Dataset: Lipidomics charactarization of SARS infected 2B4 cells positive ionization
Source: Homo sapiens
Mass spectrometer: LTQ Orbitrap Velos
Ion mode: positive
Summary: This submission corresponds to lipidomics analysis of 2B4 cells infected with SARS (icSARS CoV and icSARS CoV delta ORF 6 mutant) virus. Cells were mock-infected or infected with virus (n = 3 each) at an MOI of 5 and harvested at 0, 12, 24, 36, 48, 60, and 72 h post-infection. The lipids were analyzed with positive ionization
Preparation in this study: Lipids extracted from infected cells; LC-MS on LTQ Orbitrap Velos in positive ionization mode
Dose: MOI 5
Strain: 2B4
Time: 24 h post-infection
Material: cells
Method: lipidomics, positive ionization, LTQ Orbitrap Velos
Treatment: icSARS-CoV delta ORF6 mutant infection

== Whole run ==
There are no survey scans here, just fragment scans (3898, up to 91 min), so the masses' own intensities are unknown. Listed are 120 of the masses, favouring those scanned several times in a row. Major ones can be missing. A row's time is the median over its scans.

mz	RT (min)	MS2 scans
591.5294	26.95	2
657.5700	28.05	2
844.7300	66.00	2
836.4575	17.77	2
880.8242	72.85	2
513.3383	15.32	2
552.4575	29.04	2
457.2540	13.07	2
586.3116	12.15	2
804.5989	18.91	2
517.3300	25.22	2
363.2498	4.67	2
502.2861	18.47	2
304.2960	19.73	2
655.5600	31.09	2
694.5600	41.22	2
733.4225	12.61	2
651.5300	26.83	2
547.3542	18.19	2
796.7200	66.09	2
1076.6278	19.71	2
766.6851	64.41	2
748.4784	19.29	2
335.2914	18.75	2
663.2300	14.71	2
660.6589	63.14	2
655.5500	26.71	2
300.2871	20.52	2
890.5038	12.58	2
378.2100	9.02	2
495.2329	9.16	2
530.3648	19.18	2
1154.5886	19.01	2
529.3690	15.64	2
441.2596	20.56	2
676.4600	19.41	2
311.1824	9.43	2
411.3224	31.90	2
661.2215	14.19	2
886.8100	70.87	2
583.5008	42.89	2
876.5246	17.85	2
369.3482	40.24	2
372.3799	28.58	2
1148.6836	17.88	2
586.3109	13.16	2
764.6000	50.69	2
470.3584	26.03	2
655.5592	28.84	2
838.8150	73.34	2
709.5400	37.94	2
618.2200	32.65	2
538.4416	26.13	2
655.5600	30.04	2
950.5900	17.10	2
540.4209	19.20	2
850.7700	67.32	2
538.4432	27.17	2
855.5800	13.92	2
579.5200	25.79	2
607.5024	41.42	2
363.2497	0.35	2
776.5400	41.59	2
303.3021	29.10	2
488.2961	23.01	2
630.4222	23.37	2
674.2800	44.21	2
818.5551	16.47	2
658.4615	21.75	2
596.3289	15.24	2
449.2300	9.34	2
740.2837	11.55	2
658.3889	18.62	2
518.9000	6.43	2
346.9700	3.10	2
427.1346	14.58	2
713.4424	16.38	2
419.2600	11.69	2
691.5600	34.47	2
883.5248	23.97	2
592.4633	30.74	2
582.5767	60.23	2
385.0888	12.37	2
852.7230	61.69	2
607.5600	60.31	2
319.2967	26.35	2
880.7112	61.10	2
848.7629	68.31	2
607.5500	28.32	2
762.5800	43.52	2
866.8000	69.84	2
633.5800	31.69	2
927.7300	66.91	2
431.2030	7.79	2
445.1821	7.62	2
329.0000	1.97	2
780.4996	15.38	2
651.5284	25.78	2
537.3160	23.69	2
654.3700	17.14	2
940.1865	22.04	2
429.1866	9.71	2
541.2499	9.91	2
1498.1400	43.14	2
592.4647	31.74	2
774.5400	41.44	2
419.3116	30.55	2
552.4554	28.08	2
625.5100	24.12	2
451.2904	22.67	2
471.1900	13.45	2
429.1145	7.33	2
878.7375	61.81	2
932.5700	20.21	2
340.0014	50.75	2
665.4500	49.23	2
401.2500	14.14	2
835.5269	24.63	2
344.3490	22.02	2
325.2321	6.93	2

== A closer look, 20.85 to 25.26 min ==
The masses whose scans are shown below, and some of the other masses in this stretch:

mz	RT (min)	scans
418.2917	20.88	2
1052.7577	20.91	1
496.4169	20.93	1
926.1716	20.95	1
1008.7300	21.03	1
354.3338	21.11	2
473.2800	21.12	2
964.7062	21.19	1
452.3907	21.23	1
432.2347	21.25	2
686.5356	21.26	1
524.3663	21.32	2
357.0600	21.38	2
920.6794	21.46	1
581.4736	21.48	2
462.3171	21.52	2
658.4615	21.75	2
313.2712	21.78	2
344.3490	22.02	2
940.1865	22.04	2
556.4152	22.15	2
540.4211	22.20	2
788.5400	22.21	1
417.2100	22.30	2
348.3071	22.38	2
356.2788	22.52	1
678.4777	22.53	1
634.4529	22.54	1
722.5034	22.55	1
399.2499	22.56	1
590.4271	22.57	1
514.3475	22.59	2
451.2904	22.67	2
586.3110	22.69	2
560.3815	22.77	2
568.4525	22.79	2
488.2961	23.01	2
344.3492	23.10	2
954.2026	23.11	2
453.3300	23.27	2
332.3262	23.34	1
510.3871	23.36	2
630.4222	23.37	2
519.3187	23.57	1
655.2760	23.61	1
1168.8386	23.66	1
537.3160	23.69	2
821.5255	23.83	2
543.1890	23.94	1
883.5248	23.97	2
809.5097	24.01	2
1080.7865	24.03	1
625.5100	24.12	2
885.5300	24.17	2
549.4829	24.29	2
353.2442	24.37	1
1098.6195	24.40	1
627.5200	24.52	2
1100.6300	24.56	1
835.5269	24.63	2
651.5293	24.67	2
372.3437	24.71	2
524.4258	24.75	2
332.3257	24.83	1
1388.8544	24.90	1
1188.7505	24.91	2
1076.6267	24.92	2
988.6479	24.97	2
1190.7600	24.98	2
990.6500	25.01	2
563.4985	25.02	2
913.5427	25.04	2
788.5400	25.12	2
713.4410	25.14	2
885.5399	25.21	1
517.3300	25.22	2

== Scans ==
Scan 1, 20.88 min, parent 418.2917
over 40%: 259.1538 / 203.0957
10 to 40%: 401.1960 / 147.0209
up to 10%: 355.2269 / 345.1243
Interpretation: Ion formula probably C25H40NO4+. This scan alone may not settle the call.

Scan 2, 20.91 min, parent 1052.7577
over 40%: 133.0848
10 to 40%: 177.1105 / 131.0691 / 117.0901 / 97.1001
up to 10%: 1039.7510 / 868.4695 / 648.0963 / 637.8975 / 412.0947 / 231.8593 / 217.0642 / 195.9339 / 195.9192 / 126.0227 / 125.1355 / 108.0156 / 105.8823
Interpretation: C52H110NO19+; most likely C52H106O19 as [M+NH4]+. No structure assigned.
Structure candidates for C52H106O19 [M+NH4]+, most likely first:
CCCCCCCCCCCCCCCCOCCOCCOCCOCCOCCOCCOCCOCCOCCOCCOCCOCCOCCOCCOCCOCCOCCOCCO, p=45%
not listed, p=55%
Assigned peaks:
97.1001 = C7H13+
117.0901 = C6H13O2+
131.0691 = C6H11O3+
133.0848 = C6H13O3+
177.1105 = C8H17O4+

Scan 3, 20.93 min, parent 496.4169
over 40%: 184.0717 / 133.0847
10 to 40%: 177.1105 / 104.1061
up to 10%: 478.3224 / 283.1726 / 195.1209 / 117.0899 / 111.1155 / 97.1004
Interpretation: Small ions: 133.0847 C6H13O3+, 104.1061 C5H14NO+, 97.1004 C7H13+.

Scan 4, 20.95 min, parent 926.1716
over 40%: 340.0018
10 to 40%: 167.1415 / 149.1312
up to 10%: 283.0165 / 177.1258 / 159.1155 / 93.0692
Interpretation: Small ions: 167.1415 C11H19O+, 159.1155 C12H15+, 149.1312 C11H17+.

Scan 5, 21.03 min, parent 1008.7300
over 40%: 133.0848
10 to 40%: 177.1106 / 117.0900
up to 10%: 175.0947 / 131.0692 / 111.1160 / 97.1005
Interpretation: [M+NH4]+ of C50H102O18; a weak lead is CCCCCCCCCCCCCCCCOCCOCCOCCOCCOCCOCCOCCOCCOCCOCCOCCOCCOCCOCCOCCOCCOCCO or something close to it.
Assigned peaks:
97.1005 = C7H13+
111.1160 = C8H15+
117.0900 = C6H13O2+
131.0692 = C6H11O3+
133.0848 = C6H13O3+
175.0947 = C8H15O4+
177.1106 = C8H17O4+

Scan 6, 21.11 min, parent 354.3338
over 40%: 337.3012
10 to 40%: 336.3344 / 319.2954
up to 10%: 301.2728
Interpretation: Ion formula probably C22H44NO2+. This scan alone may not settle the call. Much of the strong signal is not assigned to this ion.

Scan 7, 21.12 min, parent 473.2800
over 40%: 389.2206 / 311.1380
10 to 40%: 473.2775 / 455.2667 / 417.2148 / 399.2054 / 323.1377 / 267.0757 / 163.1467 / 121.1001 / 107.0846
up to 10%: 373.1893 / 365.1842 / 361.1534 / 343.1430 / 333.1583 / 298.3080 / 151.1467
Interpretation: Small ions: 163.1467 C12H19+, 121.1001 C9H13+, 107.0846 C8H11+.

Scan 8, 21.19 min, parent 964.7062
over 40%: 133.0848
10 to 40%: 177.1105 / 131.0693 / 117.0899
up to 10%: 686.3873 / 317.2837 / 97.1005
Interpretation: C48H102NO17+; most likely C48H98O17 as [M+NH4]+. No structure assigned.
Structure candidates for C48H98O17 [M+NH4]+, most likely first:
CCCCCCCCCCCCCCCCOCCOCCOCCOCCOCCOCCOCCOCCOCCOCCOCCOCCOCCOCCOCCOCCO, p=47%
not listed, p=53%
Assigned peaks:
97.1005 = C7H13+
117.0899 = C6H13O2+
131.0693 = C6H11O3+
133.0848 = C6H13O3+
177.1105 = C8H17O4+

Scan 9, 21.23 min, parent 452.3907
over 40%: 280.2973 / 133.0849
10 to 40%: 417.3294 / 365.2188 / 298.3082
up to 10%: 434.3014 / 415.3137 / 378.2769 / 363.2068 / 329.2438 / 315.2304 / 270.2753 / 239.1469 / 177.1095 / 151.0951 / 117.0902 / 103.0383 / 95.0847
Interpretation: Ion formula probably C24H54NO6+. This scan alone may not settle the call.

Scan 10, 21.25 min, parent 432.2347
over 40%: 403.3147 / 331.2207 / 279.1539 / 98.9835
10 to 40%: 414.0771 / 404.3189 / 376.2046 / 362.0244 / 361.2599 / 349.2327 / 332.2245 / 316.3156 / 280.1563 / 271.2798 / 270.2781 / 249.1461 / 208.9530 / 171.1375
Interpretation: No confident match or formula.

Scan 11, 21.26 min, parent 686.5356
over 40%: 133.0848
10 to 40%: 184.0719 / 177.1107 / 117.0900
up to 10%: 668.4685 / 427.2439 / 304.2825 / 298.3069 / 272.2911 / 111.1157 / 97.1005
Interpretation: C35H76NO11+; most likely C35H72O11 as [M+NH4]+. No structure assigned.
Structure candidates for C35H72O11 [M+NH4]+, most likely first:
CCCCCCCCCCCCCCCOCCOCCOCCOCCOCCOCCOCCOCCOCCOCCO, p=49%
not listed, p=51%
Assigned peaks:
97.1005 = C7H13+
111.1157 = C8H15+
117.0900 = C6H13O2+
133.0848 = C6H13O3+
177.1107 = C8H17O4+

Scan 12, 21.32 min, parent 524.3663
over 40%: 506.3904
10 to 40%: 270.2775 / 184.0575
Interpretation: Ion formula C26H55NO7P+; adduct and structure open. This scan alone may not settle the call. Much of the strong signal is not assigned to this ion.

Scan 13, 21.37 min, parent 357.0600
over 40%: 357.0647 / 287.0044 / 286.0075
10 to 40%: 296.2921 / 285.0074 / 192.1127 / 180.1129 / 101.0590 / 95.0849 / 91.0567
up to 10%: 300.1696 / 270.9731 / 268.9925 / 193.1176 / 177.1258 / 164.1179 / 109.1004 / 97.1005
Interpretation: Small ions: 109.1004 C8H13+, 101.0590 C5H9O2+, 97.1005 C7H13+, 95.0849 C7H11+.

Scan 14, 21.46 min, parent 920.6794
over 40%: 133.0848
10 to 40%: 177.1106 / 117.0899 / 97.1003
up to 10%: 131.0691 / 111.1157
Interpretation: C46H98NO16+; most likely C46H94O16 as [M+NH4]+. No structure assigned.
Structure candidates for C46H94O16 [M+NH4]+, most likely first:
CCCCCCCCCCCCCCCCOCCOCCOCCOCCOCCOCCOCCOCCOCCOCCOCCOCCOCCOCCOCCO, p=45%
not listed, p=55%
Assigned peaks:
97.1003 = C7H13+
111.1157 = C8H15+
117.0899 = C6H13O2+
131.0691 = C6H11O3+
133.0848 = C6H13O3+
177.1106 = C8H17O4+

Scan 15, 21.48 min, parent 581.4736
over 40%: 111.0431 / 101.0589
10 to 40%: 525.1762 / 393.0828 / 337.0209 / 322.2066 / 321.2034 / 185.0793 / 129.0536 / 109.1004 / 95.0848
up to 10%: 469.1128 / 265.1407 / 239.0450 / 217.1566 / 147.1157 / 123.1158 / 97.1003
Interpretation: Small ions: 129.0536 C6H9O3+, 123.1158 C9H15+, 111.0431 C6H7O2+, 109.1004 C8H13+, 101.0589 C5H9O2+, 97.1003 C7H13+, 95.0848 C7H11+. Ranked ion formulas (unconfirmed): C35H65O6+ 0.21.

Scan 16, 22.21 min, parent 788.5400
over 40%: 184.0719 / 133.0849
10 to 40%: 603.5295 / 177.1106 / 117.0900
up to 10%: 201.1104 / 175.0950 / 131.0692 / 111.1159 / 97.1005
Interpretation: Small ions: 133.0849 C6H13O3+, 131.0692 C6H11O3+, 117.0900 C6H13O2+, 111.1159 C8H15+, 97.1005 C7H13+.

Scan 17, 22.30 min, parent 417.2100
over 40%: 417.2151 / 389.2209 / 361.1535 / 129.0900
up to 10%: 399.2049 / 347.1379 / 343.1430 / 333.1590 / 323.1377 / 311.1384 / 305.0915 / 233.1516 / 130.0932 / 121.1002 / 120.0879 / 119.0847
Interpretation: Small ions: 129.0900 C7H13O2+, 121.1002 C9H13+, 119.0847 C9H11+.

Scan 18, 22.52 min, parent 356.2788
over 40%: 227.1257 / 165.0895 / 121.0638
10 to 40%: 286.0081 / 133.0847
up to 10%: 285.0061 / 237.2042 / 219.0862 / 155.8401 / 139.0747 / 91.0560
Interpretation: Small ions: 139.0747 C8H11O2+, 133.0847 C6H13O3+, 121.0638 C8H9O+.

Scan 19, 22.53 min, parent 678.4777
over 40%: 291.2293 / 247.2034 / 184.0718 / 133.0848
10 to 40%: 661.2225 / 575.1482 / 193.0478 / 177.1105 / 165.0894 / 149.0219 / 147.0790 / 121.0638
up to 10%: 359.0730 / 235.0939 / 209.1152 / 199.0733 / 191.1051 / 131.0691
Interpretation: Small ions: 133.0848 C6H13O3+, 131.0691 C6H11O3+, 121.0638 C8H9O+. Ranked ion formulas (unconfirmed): C41H64N3O5+ 0.28.

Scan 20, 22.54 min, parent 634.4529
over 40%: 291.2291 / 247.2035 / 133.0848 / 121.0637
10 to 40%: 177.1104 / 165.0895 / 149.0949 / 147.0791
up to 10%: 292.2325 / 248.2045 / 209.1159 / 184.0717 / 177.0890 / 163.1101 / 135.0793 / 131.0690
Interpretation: Small ions: 163.1101 C11H15O+, 149.0949 C10H13O+, 135.0793 C9H11O+, 133.0848 C6H13O3+, 121.0637 C8H9O+.

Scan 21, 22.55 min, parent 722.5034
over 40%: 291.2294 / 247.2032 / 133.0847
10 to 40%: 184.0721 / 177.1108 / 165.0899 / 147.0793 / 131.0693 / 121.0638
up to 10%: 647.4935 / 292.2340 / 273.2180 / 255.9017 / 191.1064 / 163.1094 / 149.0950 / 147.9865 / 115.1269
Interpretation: Small ions: 165.0899 C10H13O2+, 149.0950 C10H13O+, 133.0847 C6H13O3+, 131.0693 C6H11O3+, 121.0638 C8H9O+. Ranked ion formulas (unconfirmed): C43H68N3O6+ 0.25.

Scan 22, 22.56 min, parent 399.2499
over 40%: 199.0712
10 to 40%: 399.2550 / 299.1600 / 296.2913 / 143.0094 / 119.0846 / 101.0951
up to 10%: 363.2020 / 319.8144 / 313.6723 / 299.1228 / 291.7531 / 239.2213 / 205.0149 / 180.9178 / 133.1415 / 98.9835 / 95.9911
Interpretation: Small ions: 119.0846 C9H11+, 101.0951 C6H13O+.

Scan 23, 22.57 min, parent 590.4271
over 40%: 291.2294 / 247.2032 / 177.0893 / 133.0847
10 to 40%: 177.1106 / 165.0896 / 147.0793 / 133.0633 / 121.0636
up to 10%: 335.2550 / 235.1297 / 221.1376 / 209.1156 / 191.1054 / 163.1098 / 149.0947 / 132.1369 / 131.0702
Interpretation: Small ions: 149.0947 C10H13O+, 133.0847 C6H13O3+, 133.0633 C9H9O+, 132.1369 C7H18NO+, 121.0636 C8H9O+.

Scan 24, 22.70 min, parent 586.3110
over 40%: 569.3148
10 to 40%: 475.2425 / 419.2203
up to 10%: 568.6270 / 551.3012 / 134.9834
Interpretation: Ion formula C36H44NO6+; adduct and structure open. This scan alone may not settle the call.

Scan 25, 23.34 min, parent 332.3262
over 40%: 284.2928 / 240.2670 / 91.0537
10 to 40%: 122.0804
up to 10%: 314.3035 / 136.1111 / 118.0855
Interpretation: Small ions: 122.0804 C4H12NO3+, 91.0537 C7H7+.

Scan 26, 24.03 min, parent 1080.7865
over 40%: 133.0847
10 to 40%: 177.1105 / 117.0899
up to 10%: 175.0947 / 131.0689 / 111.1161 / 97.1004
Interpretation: C54H114NO19+; most likely C54H110O19 as [M+NH4]+. No structure assigned. Likely class: Organooxygen compounds.
Structure candidates for C54H110O19 [M+NH4]+, most likely first:
CCCCCCCCCCCCCCCCCCOCCOCCOCCOCCOCCOCCOCCOCCOCCOCCOCCOCCOCCOCCOCCOCCOCCOCCO, p=50%
not listed, p=50%
Assigned peaks:
97.1004 = C7H13+
111.1161 = C8H15+
117.0899 = C6H13O2+
131.0689 = C6H11O3+
133.0847 = C6H13O3+
175.0947 = C8H15O4+
177.1105 = C8H17O4+

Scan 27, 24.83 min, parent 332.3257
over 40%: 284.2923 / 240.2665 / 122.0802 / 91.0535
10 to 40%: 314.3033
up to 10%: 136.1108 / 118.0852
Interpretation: Small ions: 122.0802 C4H12NO3+, 118.0852 C5H12NO2+, 91.0535 C7H7+.

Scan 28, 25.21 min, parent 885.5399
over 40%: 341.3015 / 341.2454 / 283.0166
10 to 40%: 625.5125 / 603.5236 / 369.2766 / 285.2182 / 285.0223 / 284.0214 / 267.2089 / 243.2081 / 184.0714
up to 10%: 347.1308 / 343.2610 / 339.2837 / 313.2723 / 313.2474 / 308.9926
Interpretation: Ion formula C47H82O13P+; adduct and structure open. Likely class: Glycerophospholipids.
Assigned peaks:
243.2081 = C18H27+
267.2089 = C20H27+
285.2182 = C20H29O+
341.2454 = C23H33O2+
341.3015 = C21H41O3+
343.2610 = C23H35O2+
347.1308 = C15H23O9+
369.2766 = C25H37O2+

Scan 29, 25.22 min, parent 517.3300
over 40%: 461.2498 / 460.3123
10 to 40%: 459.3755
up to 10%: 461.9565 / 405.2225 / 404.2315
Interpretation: Ion formula probably C31H48O4P+. The selected precursor is its M+2 isotope peak.

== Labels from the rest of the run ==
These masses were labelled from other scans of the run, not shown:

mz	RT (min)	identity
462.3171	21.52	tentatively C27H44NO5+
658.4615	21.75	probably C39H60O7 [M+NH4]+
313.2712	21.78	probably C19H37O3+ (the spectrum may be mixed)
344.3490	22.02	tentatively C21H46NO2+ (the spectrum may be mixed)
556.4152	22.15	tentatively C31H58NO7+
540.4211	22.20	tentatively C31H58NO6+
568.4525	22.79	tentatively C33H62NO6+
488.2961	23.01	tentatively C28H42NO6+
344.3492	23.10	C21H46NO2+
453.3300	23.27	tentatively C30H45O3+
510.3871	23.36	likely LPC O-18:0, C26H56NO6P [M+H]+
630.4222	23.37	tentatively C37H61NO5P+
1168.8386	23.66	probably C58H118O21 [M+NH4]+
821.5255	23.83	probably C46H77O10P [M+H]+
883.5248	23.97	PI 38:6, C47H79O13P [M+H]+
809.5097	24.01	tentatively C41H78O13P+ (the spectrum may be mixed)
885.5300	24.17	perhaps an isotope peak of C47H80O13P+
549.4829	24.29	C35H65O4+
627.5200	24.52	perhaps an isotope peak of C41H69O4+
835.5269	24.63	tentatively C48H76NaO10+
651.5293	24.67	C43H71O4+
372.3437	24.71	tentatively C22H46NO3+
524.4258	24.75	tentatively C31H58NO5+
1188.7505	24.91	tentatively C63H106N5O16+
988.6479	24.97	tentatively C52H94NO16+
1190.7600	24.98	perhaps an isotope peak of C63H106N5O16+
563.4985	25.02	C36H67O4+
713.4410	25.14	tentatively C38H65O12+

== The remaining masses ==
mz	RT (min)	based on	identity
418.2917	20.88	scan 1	tentatively C25H40NO4+
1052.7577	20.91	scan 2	probably C52H106O19 [M+NH4]+
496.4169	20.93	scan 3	unassigned
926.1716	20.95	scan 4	unassigned
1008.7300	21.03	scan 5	tentatively CCCCCCCCCCCCCCCCOCCOCCOCCOCCOCCOCCOCCOCCOCCOCCOCCOCCOCCOCCOCCOCCOCCO or an isomer, C50H102O18 [M+NH4]+, usually a lab contaminant
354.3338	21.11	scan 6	tentatively C22H44NO2+ (the spectrum may be mixed)
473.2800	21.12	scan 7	unassigned
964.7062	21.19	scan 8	probably C48H98O17 [M+NH4]+
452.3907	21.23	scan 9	tentatively C24H54NO6+
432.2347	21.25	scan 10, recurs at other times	unassigned (perhaps background, or a peak's tail)
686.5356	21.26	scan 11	probably C35H72O11 [M+NH4]+
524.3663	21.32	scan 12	probably C26H55NO7P+ (the spectrum may be mixed)
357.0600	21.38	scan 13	unassigned
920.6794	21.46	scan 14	probably C46H94O16 [M+NH4]+
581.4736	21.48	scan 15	unassigned
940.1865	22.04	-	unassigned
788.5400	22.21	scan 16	unassigned
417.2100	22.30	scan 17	unassigned
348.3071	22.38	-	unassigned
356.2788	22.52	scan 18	unassigned
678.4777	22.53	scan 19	unassigned
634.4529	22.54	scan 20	unassigned
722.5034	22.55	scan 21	unassigned
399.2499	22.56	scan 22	unassigned
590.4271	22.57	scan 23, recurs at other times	unassigned (perhaps background, or a peak's tail)
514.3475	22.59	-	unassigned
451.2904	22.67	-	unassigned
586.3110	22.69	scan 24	probably C36H44NO6+
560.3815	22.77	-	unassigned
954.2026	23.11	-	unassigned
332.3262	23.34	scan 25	unassigned
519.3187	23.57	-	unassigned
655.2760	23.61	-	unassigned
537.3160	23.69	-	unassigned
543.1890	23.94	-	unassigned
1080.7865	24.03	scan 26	probably C54H110O19 [M+NH4]+
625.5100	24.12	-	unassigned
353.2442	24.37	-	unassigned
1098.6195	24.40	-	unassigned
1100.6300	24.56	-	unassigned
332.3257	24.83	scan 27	unassigned
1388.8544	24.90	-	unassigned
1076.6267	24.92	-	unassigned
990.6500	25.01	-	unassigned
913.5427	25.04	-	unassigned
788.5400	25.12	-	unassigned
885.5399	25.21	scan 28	C47H82O13P+
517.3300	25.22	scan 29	perhaps an isotope peak of C31H48O4P+